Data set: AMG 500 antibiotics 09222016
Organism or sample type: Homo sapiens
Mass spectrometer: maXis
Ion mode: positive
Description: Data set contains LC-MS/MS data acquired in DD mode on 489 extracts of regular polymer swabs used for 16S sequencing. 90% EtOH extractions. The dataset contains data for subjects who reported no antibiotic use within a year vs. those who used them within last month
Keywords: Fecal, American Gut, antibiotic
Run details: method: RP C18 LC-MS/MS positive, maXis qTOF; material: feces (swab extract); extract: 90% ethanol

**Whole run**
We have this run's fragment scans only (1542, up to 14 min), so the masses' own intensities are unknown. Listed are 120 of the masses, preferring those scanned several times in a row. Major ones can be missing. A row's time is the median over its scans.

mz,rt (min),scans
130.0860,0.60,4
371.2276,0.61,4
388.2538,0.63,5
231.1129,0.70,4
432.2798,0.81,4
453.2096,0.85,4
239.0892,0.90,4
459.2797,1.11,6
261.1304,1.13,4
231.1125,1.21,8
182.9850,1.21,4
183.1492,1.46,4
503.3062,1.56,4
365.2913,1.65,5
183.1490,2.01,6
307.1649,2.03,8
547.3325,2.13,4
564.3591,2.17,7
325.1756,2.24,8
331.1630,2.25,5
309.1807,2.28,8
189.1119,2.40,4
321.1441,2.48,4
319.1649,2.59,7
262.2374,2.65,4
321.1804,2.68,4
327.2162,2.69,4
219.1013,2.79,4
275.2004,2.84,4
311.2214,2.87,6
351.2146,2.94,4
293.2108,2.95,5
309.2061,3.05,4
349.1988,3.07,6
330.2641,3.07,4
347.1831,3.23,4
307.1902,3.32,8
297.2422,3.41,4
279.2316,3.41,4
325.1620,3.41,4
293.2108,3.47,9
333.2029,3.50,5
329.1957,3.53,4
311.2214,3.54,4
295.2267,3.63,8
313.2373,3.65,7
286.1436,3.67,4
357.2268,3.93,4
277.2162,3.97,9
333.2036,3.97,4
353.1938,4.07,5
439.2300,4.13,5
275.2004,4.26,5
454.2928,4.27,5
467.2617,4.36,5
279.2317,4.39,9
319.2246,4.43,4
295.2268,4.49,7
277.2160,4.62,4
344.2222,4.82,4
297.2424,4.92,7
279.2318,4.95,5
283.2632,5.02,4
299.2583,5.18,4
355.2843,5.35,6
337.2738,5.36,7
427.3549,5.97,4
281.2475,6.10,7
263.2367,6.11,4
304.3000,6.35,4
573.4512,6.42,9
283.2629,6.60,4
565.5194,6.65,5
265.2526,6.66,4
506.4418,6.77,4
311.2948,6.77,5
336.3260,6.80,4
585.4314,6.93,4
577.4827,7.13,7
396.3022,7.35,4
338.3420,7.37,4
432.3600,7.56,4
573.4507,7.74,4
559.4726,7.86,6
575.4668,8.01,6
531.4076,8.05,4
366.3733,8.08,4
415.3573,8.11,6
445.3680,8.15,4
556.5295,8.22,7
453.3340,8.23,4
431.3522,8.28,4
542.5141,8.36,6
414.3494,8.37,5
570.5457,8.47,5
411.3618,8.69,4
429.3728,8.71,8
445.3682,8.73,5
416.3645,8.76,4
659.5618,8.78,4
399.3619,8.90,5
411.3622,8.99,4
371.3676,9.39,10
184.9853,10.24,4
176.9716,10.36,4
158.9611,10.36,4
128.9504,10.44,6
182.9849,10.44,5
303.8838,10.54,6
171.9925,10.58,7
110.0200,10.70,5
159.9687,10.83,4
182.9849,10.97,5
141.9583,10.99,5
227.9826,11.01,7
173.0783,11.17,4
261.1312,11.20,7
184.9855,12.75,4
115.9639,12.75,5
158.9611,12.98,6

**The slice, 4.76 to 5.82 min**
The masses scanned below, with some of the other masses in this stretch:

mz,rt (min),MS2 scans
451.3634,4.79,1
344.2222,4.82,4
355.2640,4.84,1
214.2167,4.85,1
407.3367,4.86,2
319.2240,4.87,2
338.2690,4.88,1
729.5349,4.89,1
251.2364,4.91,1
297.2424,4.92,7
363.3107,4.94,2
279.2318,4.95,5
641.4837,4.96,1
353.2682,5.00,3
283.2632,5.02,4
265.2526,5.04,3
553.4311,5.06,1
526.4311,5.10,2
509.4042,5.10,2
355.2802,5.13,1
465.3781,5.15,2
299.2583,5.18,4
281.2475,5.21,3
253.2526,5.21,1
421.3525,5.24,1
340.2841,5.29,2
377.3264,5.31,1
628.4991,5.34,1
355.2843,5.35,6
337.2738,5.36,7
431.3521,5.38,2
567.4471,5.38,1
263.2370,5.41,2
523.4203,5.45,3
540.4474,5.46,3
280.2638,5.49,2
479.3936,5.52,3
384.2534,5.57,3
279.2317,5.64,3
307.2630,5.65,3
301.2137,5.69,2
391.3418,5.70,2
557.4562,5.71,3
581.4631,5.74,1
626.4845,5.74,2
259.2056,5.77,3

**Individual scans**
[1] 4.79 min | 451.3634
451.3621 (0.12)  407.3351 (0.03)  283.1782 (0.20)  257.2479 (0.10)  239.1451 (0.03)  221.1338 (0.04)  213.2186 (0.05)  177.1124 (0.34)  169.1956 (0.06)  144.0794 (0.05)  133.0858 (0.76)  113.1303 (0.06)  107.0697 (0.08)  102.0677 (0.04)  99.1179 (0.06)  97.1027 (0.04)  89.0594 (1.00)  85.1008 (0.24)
[M+H]+ of C24H50O7; a weak lead is Hexaethylene glycol monododecyl ether, CCCCCCCCCCCCOCCOCCOCCOCCOCCOCCO or something close to it. Likely class: Organooxygen compounds.
Fragment ions: 85.1008 = C6H13+; 107.0697 = C4H11O3+; 169.1956 = C12H25+; 257.2479 = C16H33O2+; 451.3621 = precursor

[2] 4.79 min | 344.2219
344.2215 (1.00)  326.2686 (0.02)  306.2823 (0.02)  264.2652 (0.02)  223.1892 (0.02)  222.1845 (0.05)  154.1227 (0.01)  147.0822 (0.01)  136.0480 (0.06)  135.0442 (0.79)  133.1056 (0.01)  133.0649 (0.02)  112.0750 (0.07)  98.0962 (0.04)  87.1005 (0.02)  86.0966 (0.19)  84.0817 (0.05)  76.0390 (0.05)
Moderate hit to Piperolein B, O=C(CCCCCCC=Cc1ccc2c(c1)OCO2)N1CCCCC1; C21H29NO3 as [M+H]+. The formula is firmer than the structure.
Fragment ions: 86.0966 = C5H12N+; 98.0962 = C6H12N+; 112.0750 = C6H10NO+; 133.0649 = C9H9O+; 135.0442 = C8H7O2+; 154.1227 = C9H16NO+; 222.1845 = C14H24NO+; 344.2215 = precursor

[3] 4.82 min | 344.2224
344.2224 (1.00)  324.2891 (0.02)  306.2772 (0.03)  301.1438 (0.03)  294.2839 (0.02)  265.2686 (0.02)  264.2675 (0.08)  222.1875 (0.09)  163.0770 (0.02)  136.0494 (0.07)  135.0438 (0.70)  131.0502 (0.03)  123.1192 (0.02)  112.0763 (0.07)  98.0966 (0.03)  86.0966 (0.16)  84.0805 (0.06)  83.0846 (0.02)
[M+H]+ of C21H29NO3; a weak lead is Piperolein B, O=C(CCCCCCC=Cc1ccc2c(c1)OCO2)N1CCCCC1 or something close to it. A better scan would help confirm this.
Fragment ions: 84.0805 = C5H10N+; 86.0966 = C5H12N+; 98.0966 = C6H12N+; 112.0763 = C6H10NO+; 135.0438 = C8H7O2+; 344.2224 = precursor
Possible structures for C21H29NO3 [M+H]+ (probability): Piperolein B, O=C(CCCCCCC=Cc1ccc2c(c1)OCO2)N1CCCCC1 (38%); O=C(CCCCCCCC=Cc1ccc2c(c1)OCO2)N1CCCC1 (6%); other (56%)

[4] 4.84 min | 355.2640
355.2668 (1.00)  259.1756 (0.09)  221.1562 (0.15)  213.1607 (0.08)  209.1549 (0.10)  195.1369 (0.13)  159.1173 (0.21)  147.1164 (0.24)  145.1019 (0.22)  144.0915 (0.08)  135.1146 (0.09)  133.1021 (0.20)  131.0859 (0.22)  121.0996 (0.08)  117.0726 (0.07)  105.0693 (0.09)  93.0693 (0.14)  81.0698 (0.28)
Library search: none. Formula: undetermined. Small ions: 147.1164 C11H15+, 131.0859 C10H11+, 105.0693 C8H9+, 93.0693 C7H9+, 81.0698 C6H9+.

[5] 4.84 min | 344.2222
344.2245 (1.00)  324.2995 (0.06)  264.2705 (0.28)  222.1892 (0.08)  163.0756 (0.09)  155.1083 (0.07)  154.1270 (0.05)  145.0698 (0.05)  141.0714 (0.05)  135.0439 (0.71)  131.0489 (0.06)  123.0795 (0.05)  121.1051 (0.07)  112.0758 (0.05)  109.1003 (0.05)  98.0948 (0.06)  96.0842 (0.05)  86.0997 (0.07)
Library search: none. Formula: undetermined. Small ions: 112.0758 C6H10NO+, 109.1003 C8H13+.

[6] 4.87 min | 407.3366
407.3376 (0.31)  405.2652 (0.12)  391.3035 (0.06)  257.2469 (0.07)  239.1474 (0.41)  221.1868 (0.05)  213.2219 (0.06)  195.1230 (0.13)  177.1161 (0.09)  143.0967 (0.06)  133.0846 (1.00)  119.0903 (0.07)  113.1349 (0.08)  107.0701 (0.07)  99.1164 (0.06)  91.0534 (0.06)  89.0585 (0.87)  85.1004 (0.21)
[M+H]+ of C22H46O6; a weak lead is Laureth-5, CCCCCCCCCCCCOCCOCCOCCOCCOCCO or something close to it. A better scan would help confirm this.
Fragment ions: 85.1004 = C6H13+; 91.0534 = C7H7+; 99.1164 = C7H15+; 107.0701 = C4H11O3+; 195.1230 = C8H19O5+; 239.1474 = C10H23O6+; 257.2469 = C16H33O2+; 391.3035 = C21H43O6+ (loss of CH4); 407.3376 = precursor
Possible structures for C22H46O6 [M+H]+ (probability): Laureth-5, CCCCCCCCCCCCOCCOCCOCCOCCOCCO (38%); CCCCCCCCC(C)CCOCCOCCOCCOCCOCCO (5%); CCC(CC)CCCCCCCOCCOCCOCCOCCOCCO (4%); CCCC(C)CCCCCCCOCCOCCOCCOCCOCCO (4%); CCCCCCCCCC(C)COCCOCCOCCOCCOCCO (3%); other (46%)

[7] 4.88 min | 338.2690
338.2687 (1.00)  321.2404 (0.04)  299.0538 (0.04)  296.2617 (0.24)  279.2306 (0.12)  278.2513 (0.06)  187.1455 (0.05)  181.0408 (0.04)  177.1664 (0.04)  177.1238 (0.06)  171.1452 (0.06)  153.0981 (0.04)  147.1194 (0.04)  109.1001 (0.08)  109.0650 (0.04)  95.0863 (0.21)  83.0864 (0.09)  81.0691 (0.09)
The ion is C20H36NO3+.

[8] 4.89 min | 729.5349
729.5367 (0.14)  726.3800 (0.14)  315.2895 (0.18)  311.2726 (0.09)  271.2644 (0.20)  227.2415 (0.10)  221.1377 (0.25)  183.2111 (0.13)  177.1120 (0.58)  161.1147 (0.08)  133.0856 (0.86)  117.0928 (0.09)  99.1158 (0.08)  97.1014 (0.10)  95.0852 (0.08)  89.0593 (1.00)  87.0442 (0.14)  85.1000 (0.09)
[M+H]+ of C37H76O13; a weak lead is CCCCCCCCCCCCCOCCOCCOCCOCCOCCOCCOCCOCCOCCOCCOCCOCCO or something close to it.
Fragment ions: 85.1000 = C6H13+; 87.0442 = C4H7O2+; 89.0593 = C4H9O2+; 95.0852 = C7H11+; 97.1014 = C7H13+; 99.1158 = C7H15+; 133.0856 = C6H13O3+; 177.1120 = C8H17O4+; 183.2111 = C13H27+; 221.1377 = C10H21O5+; 311.2726 = C23H35+; 315.2895 = C19H39O3+; 729.5367 = precursor
Possible structures for C37H76O13 [M+H]+ (probability): CCCCCCCCCCCCCOCCOCCOCCOCCOCCOCCOCCOCCOCCOCCOCCOCCO (36%); CC(C)CCCCCCCCCCOCCOCCOCCOCCOCCOCCOCCOCCOCCOCCOCCOCCO (6%); CCCCCCC(CCCCC)COCCOCCOCCOCCOCCOCCOCCOCCOCCOCCOCCOCCO (5%); CCCCCCCC(CCCCC)OCCOCCOCCOCCOCCOCCOCCOCCOCCOCCOCCOCCO (4%); other (49%)

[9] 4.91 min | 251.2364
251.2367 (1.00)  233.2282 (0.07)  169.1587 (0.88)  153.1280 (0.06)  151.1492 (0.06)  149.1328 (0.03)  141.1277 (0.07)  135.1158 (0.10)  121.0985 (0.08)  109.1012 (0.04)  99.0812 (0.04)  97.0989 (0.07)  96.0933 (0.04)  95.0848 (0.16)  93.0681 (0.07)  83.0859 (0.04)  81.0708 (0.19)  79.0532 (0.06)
The ion is C17H31O+. This ion alone may not settle the call.
Fragment ions: 79.0532 = C6H7+; 83.0859 = C6H11+; 95.0848 = C7H11+; 99.0812 = C6H11O+; 109.1012 = C8H13+; 135.1158 = C10H15+; 141.1277 = C9H17O+; 153.1280 = C10H17O+ (loss of C7H14); 169.1587 = C11H21O+ (loss of C6H10); 251.2367 = precursor

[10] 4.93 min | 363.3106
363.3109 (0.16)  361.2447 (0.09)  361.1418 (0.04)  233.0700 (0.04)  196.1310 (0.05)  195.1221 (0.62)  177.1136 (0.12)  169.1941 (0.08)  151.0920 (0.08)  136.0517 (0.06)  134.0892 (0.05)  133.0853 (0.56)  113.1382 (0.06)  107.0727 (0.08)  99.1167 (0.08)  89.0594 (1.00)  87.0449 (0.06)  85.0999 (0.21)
[M+H]+ of C20H42O5; a weak lead is 3,6,9,12-Tetraoxatetracosan-1-ol, CCCCCCCCCCCCOCCOCCOCCOCCO or something close to it. A better scan would help confirm this.
Fragment ions: 99.1167 = C7H15+; 169.1941 = C12H25+; 195.1221 = C8H19O5+; 363.3109 = precursor
Possible structures for C20H42O5 [M+H]+ (probability): 3,6,9,12-Tetraoxatetracosan-1-ol, CCCCCCCCCCCCOCCOCCOCCOCCO (27%); 2-[2-[2-[2-(3-methylundecoxy)ethoxy]ethoxy]ethoxy]ethanol, CCCCCCCCC(C)CCOCCOCCOCCOCCO (3%); other (70%)

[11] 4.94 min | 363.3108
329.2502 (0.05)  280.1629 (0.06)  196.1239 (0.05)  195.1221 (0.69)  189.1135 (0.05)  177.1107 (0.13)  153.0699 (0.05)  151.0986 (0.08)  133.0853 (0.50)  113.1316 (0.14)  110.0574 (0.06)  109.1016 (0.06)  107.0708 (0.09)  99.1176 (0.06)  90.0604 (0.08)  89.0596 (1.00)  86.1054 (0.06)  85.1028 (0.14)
[M+H]+ of C20H42O5; a weak lead is 3,6,9,12-Tetraoxatetracosan-1-ol, CCCCCCCCCCCCOCCOCCOCCOCCO or something close to it.
Fragment ions: 107.0708 = C4H11O3+; 109.1016 = C8H13+; 113.1316 = C8H17+; 195.1221 = C8H19O5+
Possible structures for C20H42O5 [M+H]+ (probability): 3,6,9,12-Tetraoxatetracosan-1-ol, CCCCCCCCCCCCOCCOCCOCCOCCO (40%); other (60%)

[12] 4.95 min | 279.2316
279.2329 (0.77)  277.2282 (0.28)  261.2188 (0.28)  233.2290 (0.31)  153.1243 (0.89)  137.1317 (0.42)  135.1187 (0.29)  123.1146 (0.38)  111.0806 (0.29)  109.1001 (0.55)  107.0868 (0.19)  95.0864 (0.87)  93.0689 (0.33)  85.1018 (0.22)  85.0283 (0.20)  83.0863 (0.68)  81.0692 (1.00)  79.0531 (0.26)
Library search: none. Formula: undetermined. Small ions: 137.1317 C10H17+, 111.0806 C7H11O+, 93.0689 C7H9+, 85.0283 C4H5O2+, 81.0692 C6H9+.

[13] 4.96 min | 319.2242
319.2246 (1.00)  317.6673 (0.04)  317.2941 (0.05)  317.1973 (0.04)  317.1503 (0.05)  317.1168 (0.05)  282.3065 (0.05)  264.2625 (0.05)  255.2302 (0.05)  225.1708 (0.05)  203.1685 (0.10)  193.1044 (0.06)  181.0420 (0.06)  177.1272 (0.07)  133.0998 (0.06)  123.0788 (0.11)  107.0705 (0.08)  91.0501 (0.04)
The ion is C18H32NaO3+. This ion alone may not settle the call.

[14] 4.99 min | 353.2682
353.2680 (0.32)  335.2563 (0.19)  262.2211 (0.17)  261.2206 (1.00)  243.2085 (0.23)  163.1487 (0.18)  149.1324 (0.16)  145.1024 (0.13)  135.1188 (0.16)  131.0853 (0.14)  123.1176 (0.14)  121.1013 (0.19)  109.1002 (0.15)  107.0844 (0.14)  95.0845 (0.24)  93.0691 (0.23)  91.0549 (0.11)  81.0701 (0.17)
A weak lead: MG 18:3, C21H36O4, [M+H]+.
Fragment ions: 81.0701 = C6H9+; 91.0549 = C7H7+; 93.0691 = C7H9+; 95.0845 = C7H11+; 107.0844 = C8H11+; 109.1002 = C8H13+; 121.1013 = C9H13+; 131.0853 = C10H11+; 149.1324 = C11H17+; 163.1487 = C12H19+; 261.2206 = C18H29O+ (loss of C3H8O3); 335.2563 = C21H35O3+ (loss of H2O); 353.2680 = precursor

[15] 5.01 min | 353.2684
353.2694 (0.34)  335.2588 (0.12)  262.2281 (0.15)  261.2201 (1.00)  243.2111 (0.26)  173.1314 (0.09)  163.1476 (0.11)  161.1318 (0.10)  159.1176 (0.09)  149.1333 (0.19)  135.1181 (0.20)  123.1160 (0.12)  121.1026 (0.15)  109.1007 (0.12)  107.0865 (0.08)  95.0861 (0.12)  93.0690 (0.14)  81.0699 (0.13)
A weak lead: MG 18:3, C21H36O4, [M+H]+.
Fragment ions: 81.0699 = C6H9+; 93.0690 = C7H9+; 95.0861 = C7H11+; 109.1007 = C8H13+; 123.1160 = C9H15+; 161.1318 = C12H17+; 163.1476 = C12H19+; 173.1314 = C13H17+; 243.2111 = C18H27+; 261.2201 = C18H29O+ (loss of C3H8O3); 262.2281 = C18H30O+•; 335.2588 = C21H35O3+ (loss of H2O); 353.2694 = precursor

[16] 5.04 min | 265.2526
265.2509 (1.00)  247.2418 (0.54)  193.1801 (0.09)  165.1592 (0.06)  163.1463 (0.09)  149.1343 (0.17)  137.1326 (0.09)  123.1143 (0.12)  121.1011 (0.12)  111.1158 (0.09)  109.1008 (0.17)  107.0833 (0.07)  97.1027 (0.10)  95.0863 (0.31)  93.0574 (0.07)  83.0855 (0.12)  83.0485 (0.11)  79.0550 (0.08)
The ion is C18H33O+. A better scan would help confirm this.
Fragment ions: 79.0550 = C6H7+; 83.0485 = C5H7O+; 83.0855 = C6H11+; 109.1008 = C8H13+; 111.1158 = C8H15+; 121.1011 = C9H13+; 137.1326 = C10H17+; 247.2418 = C18H31+ (loss of H2O); 265.2509 = precursor

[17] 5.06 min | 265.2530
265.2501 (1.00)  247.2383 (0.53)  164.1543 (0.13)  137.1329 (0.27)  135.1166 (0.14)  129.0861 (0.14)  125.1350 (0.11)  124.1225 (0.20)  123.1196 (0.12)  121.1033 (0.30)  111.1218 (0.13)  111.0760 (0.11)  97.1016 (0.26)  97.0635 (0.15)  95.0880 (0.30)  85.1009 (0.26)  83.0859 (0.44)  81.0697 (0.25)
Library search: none. Formula: undetermined. Small ions: 135.1166 C10H15+, 97.1016 C7H13+, 85.1009 C6H13+, 83.0859 C6H11+, 81.0697 C6H9+.

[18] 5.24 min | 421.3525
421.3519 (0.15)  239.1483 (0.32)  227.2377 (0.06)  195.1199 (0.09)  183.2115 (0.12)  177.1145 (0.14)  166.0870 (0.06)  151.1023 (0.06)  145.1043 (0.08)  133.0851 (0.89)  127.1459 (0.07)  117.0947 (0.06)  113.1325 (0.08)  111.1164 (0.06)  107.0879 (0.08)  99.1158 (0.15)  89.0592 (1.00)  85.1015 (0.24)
Ion C23H49O6+, likely [M+H]+ of C23H48O6; structure open.
Fragment ions: 85.1015 = C6H13+; 99.1158 = C7H15+; 111.1164 = C8H15+; 113.1325 = C8H17+; 239.1483 = C10H23O6+; 421.3519 = precursor
Possible structures for C23H48O6 [M+H]+ (probability): 2-[2-[2-[2-(2-tridecoxyethoxy)ethoxy]ethoxy]ethoxy]ethanol, CCCCCCCCCCCCCOCCOCCOCCOCCOCCO (46%); CC(C)CC(C)CC(C)CC(C)COCCOCCOCCOCCOCCO (4%); CC(C)CC(C)CCCC(C)CCOCCOCCOCCOCCOCCO (3%); other (47%)

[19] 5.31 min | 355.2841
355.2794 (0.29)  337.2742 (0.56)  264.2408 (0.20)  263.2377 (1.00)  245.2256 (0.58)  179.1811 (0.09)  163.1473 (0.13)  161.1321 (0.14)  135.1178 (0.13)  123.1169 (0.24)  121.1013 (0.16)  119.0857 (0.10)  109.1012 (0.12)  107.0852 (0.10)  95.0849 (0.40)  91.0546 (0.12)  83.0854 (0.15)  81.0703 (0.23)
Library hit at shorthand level: MG 18:2 | C21H38O4 | [M+H]+. Double-bond position and branching are not determined.
Fragment ions: 81.0703 = C6H9+; 83.0854 = C6H11+; 91.0546 = C7H7+; 95.0849 = C7H11+; 107.0852 = C8H11+; 109.1012 = C8H13+; 119.0857 = C9H11+; 121.1013 = C9H13+; 123.1169 = C9H15+; 161.1321 = C12H17+; 163.1473 = C12H19+; 245.2256 = C18H29+; 337.2742 = C21H37O3+ (loss of H2O); 355.2794 = precursor

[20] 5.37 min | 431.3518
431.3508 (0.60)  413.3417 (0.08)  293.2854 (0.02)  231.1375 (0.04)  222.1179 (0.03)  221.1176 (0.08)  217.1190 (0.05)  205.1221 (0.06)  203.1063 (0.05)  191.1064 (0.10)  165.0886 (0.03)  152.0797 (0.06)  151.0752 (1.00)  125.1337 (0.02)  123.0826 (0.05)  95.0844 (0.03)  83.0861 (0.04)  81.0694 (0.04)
The ion is C28H47O3+.
Fragment ions: 81.0694 = C6H9+; 151.0752 = C9H11O2+; 191.1064 = C12H15O2+; 203.1063 = C13H15O2+; 205.1221 = C13H17O2+; 221.1176 = C13H17O3+; 231.1375 = C15H19O2+; 413.3417 = C28H45O2+ (loss of H2O); 431.3508 = precursor

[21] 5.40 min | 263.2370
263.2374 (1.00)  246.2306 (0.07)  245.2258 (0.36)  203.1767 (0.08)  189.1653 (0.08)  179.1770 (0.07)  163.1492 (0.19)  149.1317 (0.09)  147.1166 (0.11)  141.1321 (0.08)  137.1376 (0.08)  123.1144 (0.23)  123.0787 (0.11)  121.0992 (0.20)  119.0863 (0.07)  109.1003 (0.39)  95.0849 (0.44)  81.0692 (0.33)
The ion is C18H31O+. This ion alone may not settle the call.
Fragment ions: 81.0692 = C6H9+; 95.0849 = C7H11+; 109.1003 = C8H13+; 147.1166 = C11H15+; 149.1317 = C11H17+; 245.2258 = C18H29+ (loss of H2O); 263.2374 = precursor

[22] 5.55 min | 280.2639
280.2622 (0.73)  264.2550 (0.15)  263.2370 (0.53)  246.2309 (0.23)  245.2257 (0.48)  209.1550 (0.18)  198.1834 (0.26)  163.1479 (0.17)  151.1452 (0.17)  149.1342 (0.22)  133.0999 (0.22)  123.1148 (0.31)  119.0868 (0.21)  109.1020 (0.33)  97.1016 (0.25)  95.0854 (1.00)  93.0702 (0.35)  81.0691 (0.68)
A weak lead: FA 18:2 amide, C18H33NO, [M+H]+. A better scan would help confirm this.
Fragment ions: 81.0691 = C6H9+; 93.0702 = C7H9+; 95.0854 = C7H11+; 97.1016 = C7H13+; 133.0999 = C10H13+; 163.1479 = C12H19+; 245.2257 = C18H29+ (loss of H2O + NH3); 263.2370 = C18H31O+ (loss of NH3); 280.2622 = precursor

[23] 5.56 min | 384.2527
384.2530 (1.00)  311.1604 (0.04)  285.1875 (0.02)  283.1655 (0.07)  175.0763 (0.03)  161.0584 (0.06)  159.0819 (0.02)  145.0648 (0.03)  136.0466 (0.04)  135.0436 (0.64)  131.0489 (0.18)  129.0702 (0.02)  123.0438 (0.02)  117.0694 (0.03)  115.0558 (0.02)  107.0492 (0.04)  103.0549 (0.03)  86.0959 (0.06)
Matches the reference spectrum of guineensine. Formula C24H33NO3, ion [M+H]+, structure CC(C)CNC(=O)C=CC=CCCCCCCC=Cc1ccc2c(c1)OCO2. Chain isomers are possible.
Fragment ions: 86.0959 = C5H12N+; 103.0549 = C8H7+; 107.0492 = C7H7O+; 117.0694 = C9H9+; 123.0438 = C7H7O2+; 129.0702 = C10H9+; 131.0489 = C9H7O+; 135.0436 = C8H7O2+; 145.0648 = C10H9O+; 161.0584 = C10H9O2+; 384.2530 = precursor

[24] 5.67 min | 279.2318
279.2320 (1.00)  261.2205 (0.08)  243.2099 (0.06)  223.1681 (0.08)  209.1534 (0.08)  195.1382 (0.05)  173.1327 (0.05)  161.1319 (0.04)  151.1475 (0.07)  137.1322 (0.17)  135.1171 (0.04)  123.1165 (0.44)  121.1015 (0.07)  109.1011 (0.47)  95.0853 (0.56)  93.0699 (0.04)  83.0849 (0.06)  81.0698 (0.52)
Tentative: FA 18:3 (C18H30O2, [M+H]+). Double-bond position and branching are not determined.
Fragment ions: 81.0698 = C6H9+; 83.0849 = C6H11+; 93.0699 = C7H9+; 95.0853 = C7H11+; 109.1011 = C8H13+; 121.1015 = C9H13+; 123.1165 = C9H15+; 135.1171 = C10H15+; 137.1322 = C10H17+; 151.1475 = C11H19+; 161.1319 = C12H17+; 195.1382 = C12H19O2+ (loss of C6H12); 209.1534 = C13H21O2+ (loss of C5H10); 223.1681 = C14H23O2+ (loss of C4H8); 243.2099 = C18H27+ (loss of 2 H2O); 261.2205 = C18H29O+ (loss of H2O); 279.2320 = precursor

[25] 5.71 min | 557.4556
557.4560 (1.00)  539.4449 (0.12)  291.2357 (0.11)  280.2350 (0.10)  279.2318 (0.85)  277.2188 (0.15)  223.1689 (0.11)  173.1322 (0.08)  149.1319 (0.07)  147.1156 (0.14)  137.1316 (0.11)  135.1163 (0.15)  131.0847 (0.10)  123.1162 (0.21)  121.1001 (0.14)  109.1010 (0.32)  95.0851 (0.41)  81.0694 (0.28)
Comes out with scan 24, and together they fit one molecule, C18H30O2, as [M+H]+ there and [2M+H]+ here. The ion is then C36H61O4+.
Fragment ions: 81.0694 = C6H9+; 95.0851 = C7H11+; 109.1010 = C8H13+; 121.1001 = C9H13+; 123.1162 = C9H15+; 131.0847 = C10H11+; 135.1163 = C10H15+; 137.1316 = C10H17+; 147.1156 = C11H15+; 149.1319 = C11H17+; 173.1322 = C13H17+; 223.1689 = C14H23O2+; 279.2318 = C18H31O2+; 539.4449 = C36H59O3+ (loss of H2O); 557.4560 = precursor

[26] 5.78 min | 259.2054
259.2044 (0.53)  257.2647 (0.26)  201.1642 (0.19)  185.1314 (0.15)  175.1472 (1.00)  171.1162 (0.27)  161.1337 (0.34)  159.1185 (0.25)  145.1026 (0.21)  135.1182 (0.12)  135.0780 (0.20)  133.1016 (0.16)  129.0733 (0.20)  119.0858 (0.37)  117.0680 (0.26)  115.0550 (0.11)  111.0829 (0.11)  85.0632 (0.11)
The ion is C18H27O+. A better scan would help confirm this.

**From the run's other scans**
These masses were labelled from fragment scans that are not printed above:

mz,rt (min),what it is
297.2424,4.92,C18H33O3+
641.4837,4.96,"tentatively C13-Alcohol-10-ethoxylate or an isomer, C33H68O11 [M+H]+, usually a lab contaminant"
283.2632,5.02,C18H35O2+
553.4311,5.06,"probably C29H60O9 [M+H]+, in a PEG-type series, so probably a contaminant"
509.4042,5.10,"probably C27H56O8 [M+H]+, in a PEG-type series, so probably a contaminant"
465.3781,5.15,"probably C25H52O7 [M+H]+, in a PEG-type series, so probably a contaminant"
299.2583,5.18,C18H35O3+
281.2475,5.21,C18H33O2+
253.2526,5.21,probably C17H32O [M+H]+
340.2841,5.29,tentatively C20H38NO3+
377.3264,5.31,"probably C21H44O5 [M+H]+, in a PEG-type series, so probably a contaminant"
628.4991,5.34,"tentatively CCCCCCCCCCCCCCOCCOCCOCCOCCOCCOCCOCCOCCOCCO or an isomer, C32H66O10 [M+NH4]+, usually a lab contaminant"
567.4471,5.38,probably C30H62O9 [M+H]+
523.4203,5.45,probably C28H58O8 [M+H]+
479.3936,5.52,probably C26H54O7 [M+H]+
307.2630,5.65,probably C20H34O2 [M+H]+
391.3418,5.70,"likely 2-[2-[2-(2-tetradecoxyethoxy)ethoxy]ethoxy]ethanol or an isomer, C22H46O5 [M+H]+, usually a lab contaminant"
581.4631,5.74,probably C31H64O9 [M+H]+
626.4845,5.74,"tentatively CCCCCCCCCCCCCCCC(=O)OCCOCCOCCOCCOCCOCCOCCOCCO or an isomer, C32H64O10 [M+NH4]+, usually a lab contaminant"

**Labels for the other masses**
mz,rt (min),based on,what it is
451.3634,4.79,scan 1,"tentatively Hexaethylene glycol monododecyl ether or an isomer, C24H50O7 [M+H]+, usually a lab contaminant"
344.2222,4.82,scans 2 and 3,"tentatively Piperolein B or an isomer, C21H29NO3 [M+H]+"
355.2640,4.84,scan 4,unassigned
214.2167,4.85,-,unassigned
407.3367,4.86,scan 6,"tentatively Laureth-5 or an isomer, C22H46O6 [M+H]+, usually a lab contaminant"
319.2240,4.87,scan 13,probably C18H32NaO3+
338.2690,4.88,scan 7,probably C20H36NO3+
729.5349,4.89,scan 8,"tentatively CCCCCCCCCCCCCOCCOCCOCCOCCOCCOCCOCCOCCOCCOCCOCCOCCO or an isomer, C37H76O13 [M+H]+, usually a lab contaminant"
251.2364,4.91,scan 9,probably C17H31O+
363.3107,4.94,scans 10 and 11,"tentatively 3,6,9,12-Tetraoxatetracosan-1-ol or an isomer, C20H42O5 [M+H]+, usually a lab contaminant"
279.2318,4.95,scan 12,unassigned
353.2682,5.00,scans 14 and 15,"tentatively MG 18:3, C21H36O4 [M+H]+"
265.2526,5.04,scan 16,probably C18H33O+
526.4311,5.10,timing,"probably [M+NH4]+ of the molecule that gives 509.4042 (C27H56O8), in a PEG-type series, so probably a contaminant"
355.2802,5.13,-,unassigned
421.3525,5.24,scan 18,"probably C23H48O6 [M+H]+, in a PEG-type series, so probably a contaminant"
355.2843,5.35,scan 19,"putatively MG 18:2, C21H38O4 [M+H]+"
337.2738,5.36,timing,probably [M+H-H2O]+ of the molecule that gives 355.2843 (putatively MG 18:2)
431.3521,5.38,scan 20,C28H47O3+
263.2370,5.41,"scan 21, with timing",probably [M+H-NH3]+ of the molecule that gives 280.2638 (tentatively FA 18:2 amide)
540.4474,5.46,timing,probably [M+NH4]+ of the molecule that gives 523.4203 (C28H58O8)
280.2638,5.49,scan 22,"tentatively FA 18:2 amide, C18H33NO [M+H]+"
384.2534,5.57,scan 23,"putatively guineensine or an isomer, C24H33NO3 [M+H]+"
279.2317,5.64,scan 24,"tentatively FA 18:3 or an isomer, C18H30O2 [M+H]+"
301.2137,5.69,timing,probably [M+Na]+ of the molecule that gives 279.2317 (tentatively FA 18:3 or an isomer)
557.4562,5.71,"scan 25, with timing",probably [2M+H]+ of the molecule that gives 279.2317 (tentatively FA 18:3 or an isomer)
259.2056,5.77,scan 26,probably C18H27O+

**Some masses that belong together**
- At 5.10 min, 2 masses probably come from one molecule, C27H56O8, in a PEG-type series, so probably a contaminant: 509.4042 [M+H]+ and 526.4311 [M+NH4]+.
- At 5.35 min, 2 masses probably come from one molecule, putatively MG 18:2 (C21H38O4): 355.2843 [M+H]+ and 337.2738 [M+H-H2O]+.
- At 5.45 min, 2 masses probably come from one molecule, C28H58O8: 523.4203 [M+H]+ and 540.4474 [M+NH4]+.
- At 5.49 min, 2 masses probably come from one molecule, tentatively FA 18:2 amide (C18H33NO): 280.2638 [M+H]+ and 263.2370 [M+H-NH3]+.
- At 5.64 min, 3 masses probably come from one molecule, tentatively FA 18:3 or an isomer (C18H30O2): 279.2317 [M+H]+, 301.2137 [M+Na]+ and 557.4562 [2M+H]+.